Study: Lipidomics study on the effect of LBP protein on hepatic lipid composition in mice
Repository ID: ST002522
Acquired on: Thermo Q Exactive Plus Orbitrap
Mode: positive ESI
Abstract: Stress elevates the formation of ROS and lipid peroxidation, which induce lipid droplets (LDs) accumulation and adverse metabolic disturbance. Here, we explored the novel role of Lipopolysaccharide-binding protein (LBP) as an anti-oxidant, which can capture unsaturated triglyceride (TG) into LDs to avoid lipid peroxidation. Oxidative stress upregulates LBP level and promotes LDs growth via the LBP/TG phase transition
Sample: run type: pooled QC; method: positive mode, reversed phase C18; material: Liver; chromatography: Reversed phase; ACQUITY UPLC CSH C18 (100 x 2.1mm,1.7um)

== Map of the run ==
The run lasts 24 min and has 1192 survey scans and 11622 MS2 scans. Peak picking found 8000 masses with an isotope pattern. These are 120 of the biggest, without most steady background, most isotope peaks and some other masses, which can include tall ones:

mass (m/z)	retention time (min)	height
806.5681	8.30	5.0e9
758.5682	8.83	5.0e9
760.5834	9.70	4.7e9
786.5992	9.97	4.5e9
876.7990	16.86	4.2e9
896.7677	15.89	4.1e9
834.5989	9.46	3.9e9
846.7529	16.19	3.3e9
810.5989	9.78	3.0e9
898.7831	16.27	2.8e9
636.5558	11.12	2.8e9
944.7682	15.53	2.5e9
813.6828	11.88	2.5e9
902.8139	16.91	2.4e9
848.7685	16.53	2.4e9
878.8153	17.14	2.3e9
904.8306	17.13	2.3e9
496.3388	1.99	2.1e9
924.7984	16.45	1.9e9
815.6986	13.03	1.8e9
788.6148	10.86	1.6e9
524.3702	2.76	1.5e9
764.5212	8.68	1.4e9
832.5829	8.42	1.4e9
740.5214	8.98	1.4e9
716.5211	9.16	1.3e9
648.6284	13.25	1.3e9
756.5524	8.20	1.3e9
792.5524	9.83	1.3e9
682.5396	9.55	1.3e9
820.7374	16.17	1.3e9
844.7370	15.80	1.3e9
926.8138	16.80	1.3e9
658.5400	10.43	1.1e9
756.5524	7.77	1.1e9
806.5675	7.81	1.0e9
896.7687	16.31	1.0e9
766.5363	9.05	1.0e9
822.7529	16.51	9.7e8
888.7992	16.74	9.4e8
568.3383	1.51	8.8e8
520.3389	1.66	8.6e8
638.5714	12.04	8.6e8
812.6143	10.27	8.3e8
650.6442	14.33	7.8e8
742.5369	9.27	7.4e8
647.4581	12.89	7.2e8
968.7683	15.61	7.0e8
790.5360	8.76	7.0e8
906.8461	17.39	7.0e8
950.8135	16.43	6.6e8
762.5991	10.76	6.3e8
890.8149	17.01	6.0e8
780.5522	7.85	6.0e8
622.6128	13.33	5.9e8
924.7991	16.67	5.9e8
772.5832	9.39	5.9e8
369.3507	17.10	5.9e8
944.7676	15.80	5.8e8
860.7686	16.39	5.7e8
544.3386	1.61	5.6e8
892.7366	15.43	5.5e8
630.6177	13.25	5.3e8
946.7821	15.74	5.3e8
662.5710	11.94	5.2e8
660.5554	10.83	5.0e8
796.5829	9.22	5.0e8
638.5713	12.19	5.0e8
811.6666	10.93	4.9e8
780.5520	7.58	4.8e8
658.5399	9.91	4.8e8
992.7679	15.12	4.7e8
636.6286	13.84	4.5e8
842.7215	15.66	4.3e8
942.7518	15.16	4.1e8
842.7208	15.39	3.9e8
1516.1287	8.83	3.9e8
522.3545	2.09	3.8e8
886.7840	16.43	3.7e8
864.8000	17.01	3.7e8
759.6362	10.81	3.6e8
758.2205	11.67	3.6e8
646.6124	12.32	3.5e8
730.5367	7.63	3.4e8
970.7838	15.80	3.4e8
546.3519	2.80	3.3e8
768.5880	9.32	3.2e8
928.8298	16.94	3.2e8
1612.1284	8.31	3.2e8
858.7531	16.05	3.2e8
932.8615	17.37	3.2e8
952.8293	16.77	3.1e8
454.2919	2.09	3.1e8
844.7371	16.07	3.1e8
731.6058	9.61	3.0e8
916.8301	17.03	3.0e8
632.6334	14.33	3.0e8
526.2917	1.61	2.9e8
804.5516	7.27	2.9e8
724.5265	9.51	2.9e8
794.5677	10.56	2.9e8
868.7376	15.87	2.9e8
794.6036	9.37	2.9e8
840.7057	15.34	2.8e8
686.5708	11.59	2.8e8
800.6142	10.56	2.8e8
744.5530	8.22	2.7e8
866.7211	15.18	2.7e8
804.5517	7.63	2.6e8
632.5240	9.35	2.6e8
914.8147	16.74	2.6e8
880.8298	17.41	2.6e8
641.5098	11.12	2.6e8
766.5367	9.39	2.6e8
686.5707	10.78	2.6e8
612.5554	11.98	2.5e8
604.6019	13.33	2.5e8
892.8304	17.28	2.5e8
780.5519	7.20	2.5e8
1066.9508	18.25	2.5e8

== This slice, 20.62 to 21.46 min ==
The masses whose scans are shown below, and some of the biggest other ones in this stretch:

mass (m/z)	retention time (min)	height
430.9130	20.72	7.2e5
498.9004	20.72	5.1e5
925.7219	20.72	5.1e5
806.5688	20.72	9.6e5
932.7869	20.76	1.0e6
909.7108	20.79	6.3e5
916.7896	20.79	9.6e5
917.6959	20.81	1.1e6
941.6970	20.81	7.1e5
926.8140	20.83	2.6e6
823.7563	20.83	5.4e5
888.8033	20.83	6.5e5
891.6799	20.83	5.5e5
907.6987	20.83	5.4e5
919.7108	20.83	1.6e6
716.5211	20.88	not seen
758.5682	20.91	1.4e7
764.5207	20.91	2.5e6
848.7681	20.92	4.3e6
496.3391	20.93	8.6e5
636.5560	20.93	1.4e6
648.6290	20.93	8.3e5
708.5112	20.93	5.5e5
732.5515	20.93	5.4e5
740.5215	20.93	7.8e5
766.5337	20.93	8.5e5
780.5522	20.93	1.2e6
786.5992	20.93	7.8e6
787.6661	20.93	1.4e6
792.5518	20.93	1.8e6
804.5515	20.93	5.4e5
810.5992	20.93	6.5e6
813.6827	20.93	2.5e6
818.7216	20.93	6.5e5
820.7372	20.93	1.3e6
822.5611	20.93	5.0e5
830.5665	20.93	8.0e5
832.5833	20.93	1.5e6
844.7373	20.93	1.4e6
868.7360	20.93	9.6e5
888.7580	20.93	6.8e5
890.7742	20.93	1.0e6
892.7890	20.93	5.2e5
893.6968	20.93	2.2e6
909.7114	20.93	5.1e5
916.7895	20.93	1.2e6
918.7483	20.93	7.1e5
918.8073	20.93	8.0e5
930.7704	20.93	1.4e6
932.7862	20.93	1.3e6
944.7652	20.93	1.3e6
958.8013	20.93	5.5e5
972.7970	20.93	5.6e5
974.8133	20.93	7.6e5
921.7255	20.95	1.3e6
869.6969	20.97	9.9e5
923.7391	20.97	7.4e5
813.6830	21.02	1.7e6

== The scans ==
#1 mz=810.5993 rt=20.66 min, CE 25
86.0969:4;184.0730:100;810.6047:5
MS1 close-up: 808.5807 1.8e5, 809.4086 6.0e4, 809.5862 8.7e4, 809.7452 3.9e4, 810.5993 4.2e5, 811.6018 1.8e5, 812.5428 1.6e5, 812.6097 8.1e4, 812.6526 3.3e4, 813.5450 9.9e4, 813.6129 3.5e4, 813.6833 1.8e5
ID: phosphatidylcholine; PC 38:4; C46H84NO8P; [M+H]+.
Peak assignments:
  810.6047: C46H85NO8P+ precursor
  184.0730: C5H15NO4P+

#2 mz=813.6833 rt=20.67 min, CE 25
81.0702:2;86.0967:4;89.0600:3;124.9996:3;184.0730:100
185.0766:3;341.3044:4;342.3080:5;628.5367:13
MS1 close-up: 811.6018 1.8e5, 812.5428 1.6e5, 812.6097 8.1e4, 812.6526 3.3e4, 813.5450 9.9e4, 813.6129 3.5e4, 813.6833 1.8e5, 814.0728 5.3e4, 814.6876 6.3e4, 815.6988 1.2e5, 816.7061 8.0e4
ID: [M+H]+ of SM 42:2;O2, C47H93N2O6P. Confidence 0.94.
Peak assignments:
  184.0730: C5H15NO4P+
  86.0967: C5H12N+

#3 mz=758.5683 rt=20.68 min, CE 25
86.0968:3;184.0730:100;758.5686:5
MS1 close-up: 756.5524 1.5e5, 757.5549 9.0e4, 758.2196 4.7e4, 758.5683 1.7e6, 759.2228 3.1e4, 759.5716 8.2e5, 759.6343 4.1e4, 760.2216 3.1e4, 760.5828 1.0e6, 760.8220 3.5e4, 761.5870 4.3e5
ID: [M+H]+ of PC 34:2, C42H80NO8P. Confidence 0.99.
Peak assignments:
  758.5686: C42H81NO8P+ precursor
  184.0730: C5H15NO4P+

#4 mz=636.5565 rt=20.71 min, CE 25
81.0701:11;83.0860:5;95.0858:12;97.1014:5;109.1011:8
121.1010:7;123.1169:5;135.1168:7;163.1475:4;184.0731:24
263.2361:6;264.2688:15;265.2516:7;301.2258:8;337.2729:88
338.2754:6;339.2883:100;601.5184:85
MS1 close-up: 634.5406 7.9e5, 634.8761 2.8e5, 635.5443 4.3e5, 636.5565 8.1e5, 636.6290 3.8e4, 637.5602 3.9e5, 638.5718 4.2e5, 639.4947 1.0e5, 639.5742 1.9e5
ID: Level 3: DG 18:1_18:2 | C39H70O5 | [M+NH4]+.
Peak assignments:
  601.5184: C39H69O4+
  337.2729: C21H37O3+
  264.2688: C18H34N+
  163.1475: C12H19+
  135.1168: C10H15+
  123.1169: C9H15+
  121.1010: C9H13+
  109.1011: C8H13+
  97.1014: C7H13+
  95.0858: C7H11+
  83.0860: C6H11+
  81.0701: C6H9+

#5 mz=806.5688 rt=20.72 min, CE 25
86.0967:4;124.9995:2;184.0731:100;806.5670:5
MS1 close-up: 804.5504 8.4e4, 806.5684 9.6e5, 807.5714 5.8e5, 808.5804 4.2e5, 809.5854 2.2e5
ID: [M+H]+ of PC 38:6, C46H80NO8P. Confidence 0.96.
Peak assignments:
  806.5670: C46H81NO8P+ precursor
  184.0731: C5H15NO4P+
  86.0967: C5H12N+

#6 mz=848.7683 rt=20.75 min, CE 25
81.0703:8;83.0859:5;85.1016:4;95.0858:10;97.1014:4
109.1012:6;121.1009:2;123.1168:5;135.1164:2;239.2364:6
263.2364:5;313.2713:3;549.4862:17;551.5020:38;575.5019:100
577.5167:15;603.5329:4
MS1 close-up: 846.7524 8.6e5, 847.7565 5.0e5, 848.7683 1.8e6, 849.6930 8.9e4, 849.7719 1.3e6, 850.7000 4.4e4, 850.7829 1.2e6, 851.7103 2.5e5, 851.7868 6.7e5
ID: triacylglycerol; TG 50:2; C53H98O6; [M+NH4]+.
Peak assignments:
  575.5019: C37H67O4+
  551.5020: C35H67O4+
  263.2364: C18H31O+
  239.2364: C16H31O+
  123.1168: C9H15+
  109.1012: C8H13+
  95.0858: C7H11+
  83.0859: C6H11+
  81.0703: C6H9+

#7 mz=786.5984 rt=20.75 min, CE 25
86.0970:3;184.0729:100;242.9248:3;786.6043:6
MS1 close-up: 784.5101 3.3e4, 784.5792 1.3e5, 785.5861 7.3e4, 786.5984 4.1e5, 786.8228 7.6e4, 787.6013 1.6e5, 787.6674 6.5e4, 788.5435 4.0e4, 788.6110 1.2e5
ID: Lipid: PC 36:2 (C44H84NO8P, [M+H]+).
Peak assignments:
  786.6043: C44H85NO8P+ precursor
  184.0729: C5H15NO4P+

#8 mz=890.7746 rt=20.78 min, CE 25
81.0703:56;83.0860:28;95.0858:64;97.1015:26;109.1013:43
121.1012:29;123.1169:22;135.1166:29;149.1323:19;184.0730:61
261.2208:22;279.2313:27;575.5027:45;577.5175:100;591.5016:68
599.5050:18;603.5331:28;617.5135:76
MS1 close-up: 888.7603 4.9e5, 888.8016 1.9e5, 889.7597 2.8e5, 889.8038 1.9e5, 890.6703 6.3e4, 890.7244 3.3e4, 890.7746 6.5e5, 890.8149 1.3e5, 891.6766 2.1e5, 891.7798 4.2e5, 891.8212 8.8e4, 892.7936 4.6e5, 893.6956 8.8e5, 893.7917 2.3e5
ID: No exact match. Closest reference: TG 52:3 ([M+NH4]+ 874.7858), shifted by +15.9949 (+O). Formula C55H100O7, [M+NH4]+. Treat the relationship as a lead only.
Peak assignments:
  617.5135: C39H69O5+
  603.5331: C39H71O4+
  577.5175: C37H69O4+
  575.5027: C37H67O4+
  279.2313: C18H31O2+
  261.2208: C18H29O+
  149.1323: C11H17+
  135.1166: C10H15+
  123.1169: C9H15+
  121.1012: C9H13+
  109.1013: C8H13+
  97.1015: C7H13+
  95.0858: C7H11+

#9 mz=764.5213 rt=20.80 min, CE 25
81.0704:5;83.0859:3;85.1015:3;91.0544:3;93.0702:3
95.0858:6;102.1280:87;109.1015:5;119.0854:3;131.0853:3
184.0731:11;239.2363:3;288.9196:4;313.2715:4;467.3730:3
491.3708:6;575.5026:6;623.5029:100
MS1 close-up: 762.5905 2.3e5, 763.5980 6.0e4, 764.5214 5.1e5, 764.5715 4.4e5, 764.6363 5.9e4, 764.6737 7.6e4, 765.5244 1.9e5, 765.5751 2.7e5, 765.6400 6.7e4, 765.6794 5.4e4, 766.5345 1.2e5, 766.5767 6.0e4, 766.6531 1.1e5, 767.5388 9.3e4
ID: The ion is C43H75NO8P+. The spectrum may be mixed.

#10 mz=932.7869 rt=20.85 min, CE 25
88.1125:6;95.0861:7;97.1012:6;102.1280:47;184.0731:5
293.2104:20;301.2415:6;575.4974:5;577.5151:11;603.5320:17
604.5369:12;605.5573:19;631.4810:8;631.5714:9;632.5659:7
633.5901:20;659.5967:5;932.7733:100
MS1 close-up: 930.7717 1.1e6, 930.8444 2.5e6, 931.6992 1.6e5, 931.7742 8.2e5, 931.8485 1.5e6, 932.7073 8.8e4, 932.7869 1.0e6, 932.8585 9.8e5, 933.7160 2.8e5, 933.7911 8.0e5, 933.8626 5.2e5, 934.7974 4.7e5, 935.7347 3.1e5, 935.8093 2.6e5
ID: Tentative composition C57H106NO8+. Confidence 0.49. The spectrum may be mixed.
Peak assignments:
  659.5967: C43H79O4+
  631.4810: C38H65NO6+•
  301.2415: C20H31NO+•
  293.2104: C18H29O3+
  97.1012: C7H13+
  95.0861: C7H11+

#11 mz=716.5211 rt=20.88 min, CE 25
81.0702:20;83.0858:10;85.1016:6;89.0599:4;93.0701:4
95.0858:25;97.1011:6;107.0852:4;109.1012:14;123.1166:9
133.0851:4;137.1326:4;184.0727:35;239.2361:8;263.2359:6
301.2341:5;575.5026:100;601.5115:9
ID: The ion is C39H75NO8P+. Confidence 1.00.
Peak assignments:
  575.5026: C37H67O4+
  184.0727: C5H15NO4P+
  123.1166: C9H15+
  109.1012: C8H13+
  97.1011: C7H13+
  95.0858: C7H11+
  85.1016: C6H13+
  83.0858: C6H11+
  81.0702: C6H9+

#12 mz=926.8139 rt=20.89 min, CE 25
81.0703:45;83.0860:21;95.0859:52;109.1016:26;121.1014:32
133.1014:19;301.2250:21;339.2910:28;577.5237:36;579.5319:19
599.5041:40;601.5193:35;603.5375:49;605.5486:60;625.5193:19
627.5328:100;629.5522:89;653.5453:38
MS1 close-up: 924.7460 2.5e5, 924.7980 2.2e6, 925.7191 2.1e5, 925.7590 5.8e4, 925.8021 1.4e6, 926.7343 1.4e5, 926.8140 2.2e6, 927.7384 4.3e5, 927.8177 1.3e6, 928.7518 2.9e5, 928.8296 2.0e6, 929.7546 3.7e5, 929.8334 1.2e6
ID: The ion is C59H108NO6+. Confidence 0.99.
Peak assignments:
  629.5522: C41H73O4+
  625.5193: C41H69O4+
  603.5375: C39H71O4+
  601.5193: C39H69O4+
  599.5041: C39H67O4+
  577.5237: C40H67NO+•
  339.2910: C21H39O3+
  133.1014: C10H13+
  121.1014: C9H13+
  109.1016: C8H13+
  95.0859: C7H11+
  83.0860: C6H11+
  81.0703: C6H9+

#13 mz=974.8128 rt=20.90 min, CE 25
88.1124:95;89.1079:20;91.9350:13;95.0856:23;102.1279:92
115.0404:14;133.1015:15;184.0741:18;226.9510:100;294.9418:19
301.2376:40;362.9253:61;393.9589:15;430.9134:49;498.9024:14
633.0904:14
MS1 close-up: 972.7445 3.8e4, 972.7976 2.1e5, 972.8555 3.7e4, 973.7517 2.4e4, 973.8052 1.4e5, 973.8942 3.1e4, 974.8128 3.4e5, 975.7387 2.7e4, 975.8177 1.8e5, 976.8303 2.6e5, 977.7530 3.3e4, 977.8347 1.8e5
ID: Reads as salt cluster ion. Confidence 0.61.

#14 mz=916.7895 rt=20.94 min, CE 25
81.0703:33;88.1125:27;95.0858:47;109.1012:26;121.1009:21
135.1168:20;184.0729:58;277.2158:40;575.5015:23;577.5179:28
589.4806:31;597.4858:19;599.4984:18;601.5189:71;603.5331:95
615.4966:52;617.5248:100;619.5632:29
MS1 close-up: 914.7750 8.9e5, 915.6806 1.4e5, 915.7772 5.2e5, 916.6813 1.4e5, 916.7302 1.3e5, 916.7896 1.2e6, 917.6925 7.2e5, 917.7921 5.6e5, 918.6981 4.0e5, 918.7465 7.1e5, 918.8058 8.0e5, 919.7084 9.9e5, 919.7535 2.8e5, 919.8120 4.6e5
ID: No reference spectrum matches. Formula: undetermined. Low-mass fragments fit 135.1168 C10H15+, 121.1009 C9H13+, 109.1012 C8H13+, 95.0858 C7H11+, 88.1125 C5H14N+, 81.0703 C6H9+.

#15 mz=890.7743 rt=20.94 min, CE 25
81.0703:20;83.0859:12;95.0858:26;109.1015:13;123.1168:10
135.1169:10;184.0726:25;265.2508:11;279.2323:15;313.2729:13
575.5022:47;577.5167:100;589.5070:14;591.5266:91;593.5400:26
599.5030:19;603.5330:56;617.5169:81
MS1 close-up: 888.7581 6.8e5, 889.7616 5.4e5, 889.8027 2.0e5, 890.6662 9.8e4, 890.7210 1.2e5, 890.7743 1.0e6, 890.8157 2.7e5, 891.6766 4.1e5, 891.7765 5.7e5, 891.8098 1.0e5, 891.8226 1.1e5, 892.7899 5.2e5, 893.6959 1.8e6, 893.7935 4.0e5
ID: The ion is C55H104NO7+. Confidence 0.95. Class: Glycerolipids. This scan alone may not settle the call.
Peak assignments:
  617.5169: C39H69O5+
  575.5022: C37H67O4+
  313.2729: C19H37O3+
  279.2323: C18H31O2+
  135.1169: C10H15+
  123.1168: C9H15+
  109.1015: C8H13+
  95.0858: C7H11+
  83.0859: C6H11+
  81.0703: C6H9+

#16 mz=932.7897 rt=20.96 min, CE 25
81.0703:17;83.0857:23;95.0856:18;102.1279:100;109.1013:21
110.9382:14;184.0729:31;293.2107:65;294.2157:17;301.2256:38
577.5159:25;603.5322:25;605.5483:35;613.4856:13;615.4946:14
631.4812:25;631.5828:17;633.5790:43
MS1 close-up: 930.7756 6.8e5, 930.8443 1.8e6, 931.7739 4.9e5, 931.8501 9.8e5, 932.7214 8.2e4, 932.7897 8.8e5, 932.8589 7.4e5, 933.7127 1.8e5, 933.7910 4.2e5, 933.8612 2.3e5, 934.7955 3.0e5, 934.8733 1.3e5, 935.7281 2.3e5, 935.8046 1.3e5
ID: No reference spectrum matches. Formula: undetermined. Low-mass fragments fit 109.1013 C8H13+, 102.1279 C6H16N+, 95.0856 C7H11+, 83.0857 C6H11+, 81.0703 C6H9+.

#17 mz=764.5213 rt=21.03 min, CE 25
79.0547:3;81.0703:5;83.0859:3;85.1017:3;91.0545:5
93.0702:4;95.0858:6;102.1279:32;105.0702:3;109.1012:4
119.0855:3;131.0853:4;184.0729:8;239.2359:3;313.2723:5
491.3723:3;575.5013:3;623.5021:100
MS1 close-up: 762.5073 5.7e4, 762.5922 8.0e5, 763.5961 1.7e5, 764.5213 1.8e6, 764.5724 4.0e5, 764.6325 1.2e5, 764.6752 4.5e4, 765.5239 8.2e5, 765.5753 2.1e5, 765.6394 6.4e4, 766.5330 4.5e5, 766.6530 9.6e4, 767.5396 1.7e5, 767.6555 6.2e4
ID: The ion is C43H75NO8P+.

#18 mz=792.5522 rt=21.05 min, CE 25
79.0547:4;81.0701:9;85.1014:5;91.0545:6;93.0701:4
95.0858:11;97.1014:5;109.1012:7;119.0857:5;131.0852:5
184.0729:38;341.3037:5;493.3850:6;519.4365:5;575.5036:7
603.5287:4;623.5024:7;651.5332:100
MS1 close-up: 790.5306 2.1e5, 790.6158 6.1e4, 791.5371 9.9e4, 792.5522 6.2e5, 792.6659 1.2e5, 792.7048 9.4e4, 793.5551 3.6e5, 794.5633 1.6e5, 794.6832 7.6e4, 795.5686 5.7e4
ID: The ion is C45H79NO8P+.

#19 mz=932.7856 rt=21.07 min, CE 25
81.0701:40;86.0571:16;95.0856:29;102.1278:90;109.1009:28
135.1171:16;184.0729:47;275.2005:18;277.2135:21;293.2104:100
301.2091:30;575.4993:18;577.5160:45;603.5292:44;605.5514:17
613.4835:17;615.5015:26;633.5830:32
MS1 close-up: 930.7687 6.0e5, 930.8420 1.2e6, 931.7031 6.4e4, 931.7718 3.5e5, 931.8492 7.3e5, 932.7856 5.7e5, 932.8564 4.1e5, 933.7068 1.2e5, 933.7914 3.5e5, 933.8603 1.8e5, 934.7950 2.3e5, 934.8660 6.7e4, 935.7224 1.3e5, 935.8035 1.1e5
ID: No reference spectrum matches. Formula: undetermined. Low-mass fragments fit 135.1171 C10H15+, 109.1009 C8H13+, 102.1278 C6H16N+, 95.0856 C7H11+, 81.0701 C6H9+.

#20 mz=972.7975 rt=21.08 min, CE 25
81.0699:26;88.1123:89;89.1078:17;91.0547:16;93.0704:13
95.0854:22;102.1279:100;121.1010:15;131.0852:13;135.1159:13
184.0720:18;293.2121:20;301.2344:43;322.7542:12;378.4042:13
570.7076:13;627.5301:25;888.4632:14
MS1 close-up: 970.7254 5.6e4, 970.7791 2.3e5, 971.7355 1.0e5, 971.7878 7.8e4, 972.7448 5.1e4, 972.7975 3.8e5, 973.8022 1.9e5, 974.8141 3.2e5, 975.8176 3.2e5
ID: Tentative composition C61H107NNaO6+. Another ion of the same compound would help confirm this. Confidence 0.86.
Peak assignments:
  293.2121: C18H29O3+
  131.0852: C10H11+
  121.1010: C9H13+
  102.1279: C6H16N+
  95.0854: C7H11+
  93.0704: C7H9+
  91.0547: C7H7+
  88.1123: C5H14N+
  81.0699: C6H9+

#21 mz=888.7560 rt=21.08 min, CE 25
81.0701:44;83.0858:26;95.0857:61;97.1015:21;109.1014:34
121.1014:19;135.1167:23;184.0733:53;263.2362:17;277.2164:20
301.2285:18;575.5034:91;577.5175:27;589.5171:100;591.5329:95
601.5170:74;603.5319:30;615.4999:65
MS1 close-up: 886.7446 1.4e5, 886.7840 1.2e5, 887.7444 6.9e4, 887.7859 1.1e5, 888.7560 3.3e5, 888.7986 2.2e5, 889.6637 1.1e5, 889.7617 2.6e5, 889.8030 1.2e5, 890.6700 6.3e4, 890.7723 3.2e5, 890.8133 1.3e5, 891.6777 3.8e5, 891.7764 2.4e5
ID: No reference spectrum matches. Formula: undetermined. Low-mass fragments fit 135.1167 C10H15+, 121.1014 C9H13+, 109.1014 C8H13+, 97.1015 C7H13+, 95.0857 C7H11+, 83.0858 C6H11+, 81.0701 C6H9+.

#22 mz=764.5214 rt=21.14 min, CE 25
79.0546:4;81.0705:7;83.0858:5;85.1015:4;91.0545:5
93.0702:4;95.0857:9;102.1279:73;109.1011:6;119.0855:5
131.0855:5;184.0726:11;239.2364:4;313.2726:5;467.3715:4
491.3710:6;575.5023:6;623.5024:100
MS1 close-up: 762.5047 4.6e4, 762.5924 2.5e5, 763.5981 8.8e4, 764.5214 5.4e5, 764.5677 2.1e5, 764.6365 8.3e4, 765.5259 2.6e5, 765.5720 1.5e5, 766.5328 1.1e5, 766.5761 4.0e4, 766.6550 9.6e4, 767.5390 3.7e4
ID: The ion is C43H75NO8P+.

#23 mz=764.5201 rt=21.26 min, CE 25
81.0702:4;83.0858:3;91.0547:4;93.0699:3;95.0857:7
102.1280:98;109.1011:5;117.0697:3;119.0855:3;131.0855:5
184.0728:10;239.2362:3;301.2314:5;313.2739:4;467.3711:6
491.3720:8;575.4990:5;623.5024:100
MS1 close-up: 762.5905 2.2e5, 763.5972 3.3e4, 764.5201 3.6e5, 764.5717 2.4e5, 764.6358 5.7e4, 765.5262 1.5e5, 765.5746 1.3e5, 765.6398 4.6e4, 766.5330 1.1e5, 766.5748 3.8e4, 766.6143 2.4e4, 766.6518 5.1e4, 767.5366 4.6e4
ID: The ion is C43H75NO8P+.

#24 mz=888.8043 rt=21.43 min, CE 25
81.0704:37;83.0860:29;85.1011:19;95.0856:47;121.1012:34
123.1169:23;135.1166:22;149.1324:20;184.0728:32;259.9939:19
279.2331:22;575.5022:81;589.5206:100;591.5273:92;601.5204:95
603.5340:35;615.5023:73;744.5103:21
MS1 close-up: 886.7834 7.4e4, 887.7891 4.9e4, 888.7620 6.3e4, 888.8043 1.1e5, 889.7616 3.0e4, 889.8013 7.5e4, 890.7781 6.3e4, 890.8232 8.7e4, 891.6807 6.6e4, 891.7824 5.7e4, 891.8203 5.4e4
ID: triacylglycerol; TG 53:3; C56H102O6; [M+NH4]+.
Peak assignments:
  603.5340: C39H71O4+
  601.5204: C39H69O4+
  589.5206: C38H69O4+
  575.5022: C37H67O4+
  279.2331: C18H31O2+
  149.1324: C11H17+
  135.1166: C10H15+
  123.1169: C9H15+
  121.1012: C9H13+
  95.0856: C7H11+
  85.1011: C6H13+
  83.0860: C6H11+
  81.0704: C6H9+

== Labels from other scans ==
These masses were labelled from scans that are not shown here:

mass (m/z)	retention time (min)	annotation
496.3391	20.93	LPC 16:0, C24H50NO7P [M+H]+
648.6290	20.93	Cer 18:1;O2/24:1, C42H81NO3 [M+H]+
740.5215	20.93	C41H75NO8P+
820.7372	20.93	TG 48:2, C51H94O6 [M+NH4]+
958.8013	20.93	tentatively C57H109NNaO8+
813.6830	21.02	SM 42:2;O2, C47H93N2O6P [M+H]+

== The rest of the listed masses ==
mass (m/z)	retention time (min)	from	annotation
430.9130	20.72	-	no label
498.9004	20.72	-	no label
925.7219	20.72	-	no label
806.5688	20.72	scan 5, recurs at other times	PC 38:6, C46H80NO8P [M+H]+ (perhaps background, or a peak's tail)
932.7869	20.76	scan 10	tentatively C57H106NO8+ (the spectrum may be mixed)
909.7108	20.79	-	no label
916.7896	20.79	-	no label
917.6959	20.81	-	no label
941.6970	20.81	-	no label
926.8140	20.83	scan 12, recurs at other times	C59H108NO6+ (perhaps background, or a peak's tail)
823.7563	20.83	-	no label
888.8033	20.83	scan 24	TG 53:3, C56H102O6 [M+NH4]+
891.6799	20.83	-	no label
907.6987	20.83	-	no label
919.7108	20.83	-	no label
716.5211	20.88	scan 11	C39H75NO8P+ (not in the survey scan, so doubtful)
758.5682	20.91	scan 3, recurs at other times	PC 34:2, C42H80NO8P [M+H]+ (perhaps background, or a peak's tail)
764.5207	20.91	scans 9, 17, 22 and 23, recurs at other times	probably C43H75NO8P+ (the spectrum may be mixed) (perhaps background, or a peak's tail)
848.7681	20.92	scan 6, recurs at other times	TG 50:2, C53H98O6 [M+NH4]+ (perhaps background, or a peak's tail)
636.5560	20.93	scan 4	DG 18:1_18:2, C39H70O5 [M+NH4]+
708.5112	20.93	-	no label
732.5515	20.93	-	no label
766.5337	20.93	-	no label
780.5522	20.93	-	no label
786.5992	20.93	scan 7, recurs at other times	PC 36:2, C44H84NO8P [M+H]+ (perhaps background, or a peak's tail)
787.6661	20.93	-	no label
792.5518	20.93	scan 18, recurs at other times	probably C45H79NO8P+ (perhaps background, or a peak's tail)
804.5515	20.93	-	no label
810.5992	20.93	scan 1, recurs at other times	PC 38:4, C46H84NO8P [M+H]+ (perhaps background, or a peak's tail)
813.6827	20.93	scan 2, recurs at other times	SM 42:2;O2, C47H93N2O6P [M+H]+ (perhaps background, or a peak's tail)
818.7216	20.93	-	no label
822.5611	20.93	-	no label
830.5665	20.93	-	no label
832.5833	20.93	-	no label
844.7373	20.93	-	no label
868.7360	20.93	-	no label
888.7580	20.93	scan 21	no label
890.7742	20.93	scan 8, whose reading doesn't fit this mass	no label
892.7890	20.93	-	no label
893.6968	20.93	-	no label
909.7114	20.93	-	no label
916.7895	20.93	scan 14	no label
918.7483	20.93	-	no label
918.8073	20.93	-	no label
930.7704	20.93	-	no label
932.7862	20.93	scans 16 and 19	no label
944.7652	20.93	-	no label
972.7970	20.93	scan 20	tentatively C61H107NNaO6+
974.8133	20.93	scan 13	probably a salt cluster ion
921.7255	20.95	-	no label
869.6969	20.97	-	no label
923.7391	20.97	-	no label